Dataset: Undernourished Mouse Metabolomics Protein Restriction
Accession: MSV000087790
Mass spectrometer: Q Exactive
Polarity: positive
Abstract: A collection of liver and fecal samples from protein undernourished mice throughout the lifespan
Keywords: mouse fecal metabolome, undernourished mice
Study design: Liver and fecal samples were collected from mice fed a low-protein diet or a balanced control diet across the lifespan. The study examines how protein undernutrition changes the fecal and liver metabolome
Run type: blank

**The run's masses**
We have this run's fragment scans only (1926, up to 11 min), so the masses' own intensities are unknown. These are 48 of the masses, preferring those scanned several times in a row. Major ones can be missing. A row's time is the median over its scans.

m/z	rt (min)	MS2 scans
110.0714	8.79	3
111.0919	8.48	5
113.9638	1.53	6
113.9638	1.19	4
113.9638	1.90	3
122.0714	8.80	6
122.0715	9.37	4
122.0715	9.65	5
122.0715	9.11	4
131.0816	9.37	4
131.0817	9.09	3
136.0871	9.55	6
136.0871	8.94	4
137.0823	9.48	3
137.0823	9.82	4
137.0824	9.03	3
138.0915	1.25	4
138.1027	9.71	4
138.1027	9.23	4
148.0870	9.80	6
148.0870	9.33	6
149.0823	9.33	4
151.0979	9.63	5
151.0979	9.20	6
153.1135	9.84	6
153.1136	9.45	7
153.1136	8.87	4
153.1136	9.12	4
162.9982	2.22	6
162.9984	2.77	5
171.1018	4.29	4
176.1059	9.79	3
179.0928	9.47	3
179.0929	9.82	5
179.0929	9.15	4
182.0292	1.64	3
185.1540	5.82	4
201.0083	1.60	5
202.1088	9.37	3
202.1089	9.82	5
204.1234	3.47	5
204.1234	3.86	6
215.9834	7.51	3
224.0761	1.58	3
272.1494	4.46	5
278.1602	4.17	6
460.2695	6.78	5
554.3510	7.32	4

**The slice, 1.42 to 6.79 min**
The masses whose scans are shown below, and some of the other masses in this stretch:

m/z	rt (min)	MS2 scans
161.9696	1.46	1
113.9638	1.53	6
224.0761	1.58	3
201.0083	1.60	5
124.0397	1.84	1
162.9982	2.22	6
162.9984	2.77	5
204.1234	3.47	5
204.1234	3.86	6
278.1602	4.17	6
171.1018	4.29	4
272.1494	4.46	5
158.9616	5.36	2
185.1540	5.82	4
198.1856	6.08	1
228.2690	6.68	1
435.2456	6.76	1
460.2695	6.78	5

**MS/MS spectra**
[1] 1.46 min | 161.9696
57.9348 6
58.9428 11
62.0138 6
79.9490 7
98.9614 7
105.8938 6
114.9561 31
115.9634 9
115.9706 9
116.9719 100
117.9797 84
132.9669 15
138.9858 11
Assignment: Reads as inorganic or metal-containing ion. (p = 0.80)

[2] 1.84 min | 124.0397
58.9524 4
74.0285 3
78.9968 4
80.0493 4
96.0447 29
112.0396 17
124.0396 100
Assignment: C6H6NO2+; most likely C6H5NO2 as [M+H]+. No structure assigned. (p = 0.77).
Peak assignments:
  80.0493 = C5H6N+ (loss of CO2)
  96.0447 = C5H6NO+ (loss of CO)
  124.0396 = C6H6NO2+ (precursor)

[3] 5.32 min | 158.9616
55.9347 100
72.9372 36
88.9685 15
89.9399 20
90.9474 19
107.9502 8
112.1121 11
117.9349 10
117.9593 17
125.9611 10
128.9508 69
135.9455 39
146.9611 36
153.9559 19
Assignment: Reads as salt cluster ion. (p = 0.80)

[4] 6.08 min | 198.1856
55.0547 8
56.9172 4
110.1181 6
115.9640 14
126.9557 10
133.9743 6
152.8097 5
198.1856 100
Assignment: Ion formula probably C12H24NO+.

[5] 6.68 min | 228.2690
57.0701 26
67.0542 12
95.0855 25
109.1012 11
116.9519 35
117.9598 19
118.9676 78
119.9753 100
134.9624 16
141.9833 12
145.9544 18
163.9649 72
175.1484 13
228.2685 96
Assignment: Ion formula probably C15H34N+. Some main peaks are unassigned, so the spectrum may be mixed.

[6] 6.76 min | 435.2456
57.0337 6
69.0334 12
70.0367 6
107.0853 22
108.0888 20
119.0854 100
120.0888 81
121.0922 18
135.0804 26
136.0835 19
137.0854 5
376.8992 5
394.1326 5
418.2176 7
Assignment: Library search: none. Tentative formulas, best first: C18H35N4O8+, score 0.58. Assuming C18H35N4O8+: assigned ions: 418.2176 C18H32N3O8+, 135.0804 C9H11O+, 119.0854 C9H11+, 107.0853 C8H11+, 69.0334 C4H5O+, 57.0337 C3H5O+.

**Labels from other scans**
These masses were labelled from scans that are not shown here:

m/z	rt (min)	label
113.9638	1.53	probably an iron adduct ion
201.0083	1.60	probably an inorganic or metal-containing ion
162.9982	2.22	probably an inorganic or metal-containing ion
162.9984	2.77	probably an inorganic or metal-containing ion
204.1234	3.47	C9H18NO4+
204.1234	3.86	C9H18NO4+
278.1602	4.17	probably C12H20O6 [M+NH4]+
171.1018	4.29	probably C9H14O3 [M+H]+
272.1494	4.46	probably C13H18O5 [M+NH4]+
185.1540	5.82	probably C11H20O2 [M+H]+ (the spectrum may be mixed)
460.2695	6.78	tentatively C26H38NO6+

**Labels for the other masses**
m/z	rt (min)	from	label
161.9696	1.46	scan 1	probably an inorganic or metal-containing ion
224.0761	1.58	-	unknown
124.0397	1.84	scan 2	probably C6H5NO2 [M+H]+
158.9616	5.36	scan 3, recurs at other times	probably a salt cluster ion (perhaps background, or a peak's tail)
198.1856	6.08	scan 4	tentatively C12H24NO+
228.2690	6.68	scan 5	tentatively C15H34N+ (the spectrum may be mixed)
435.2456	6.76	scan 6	unknown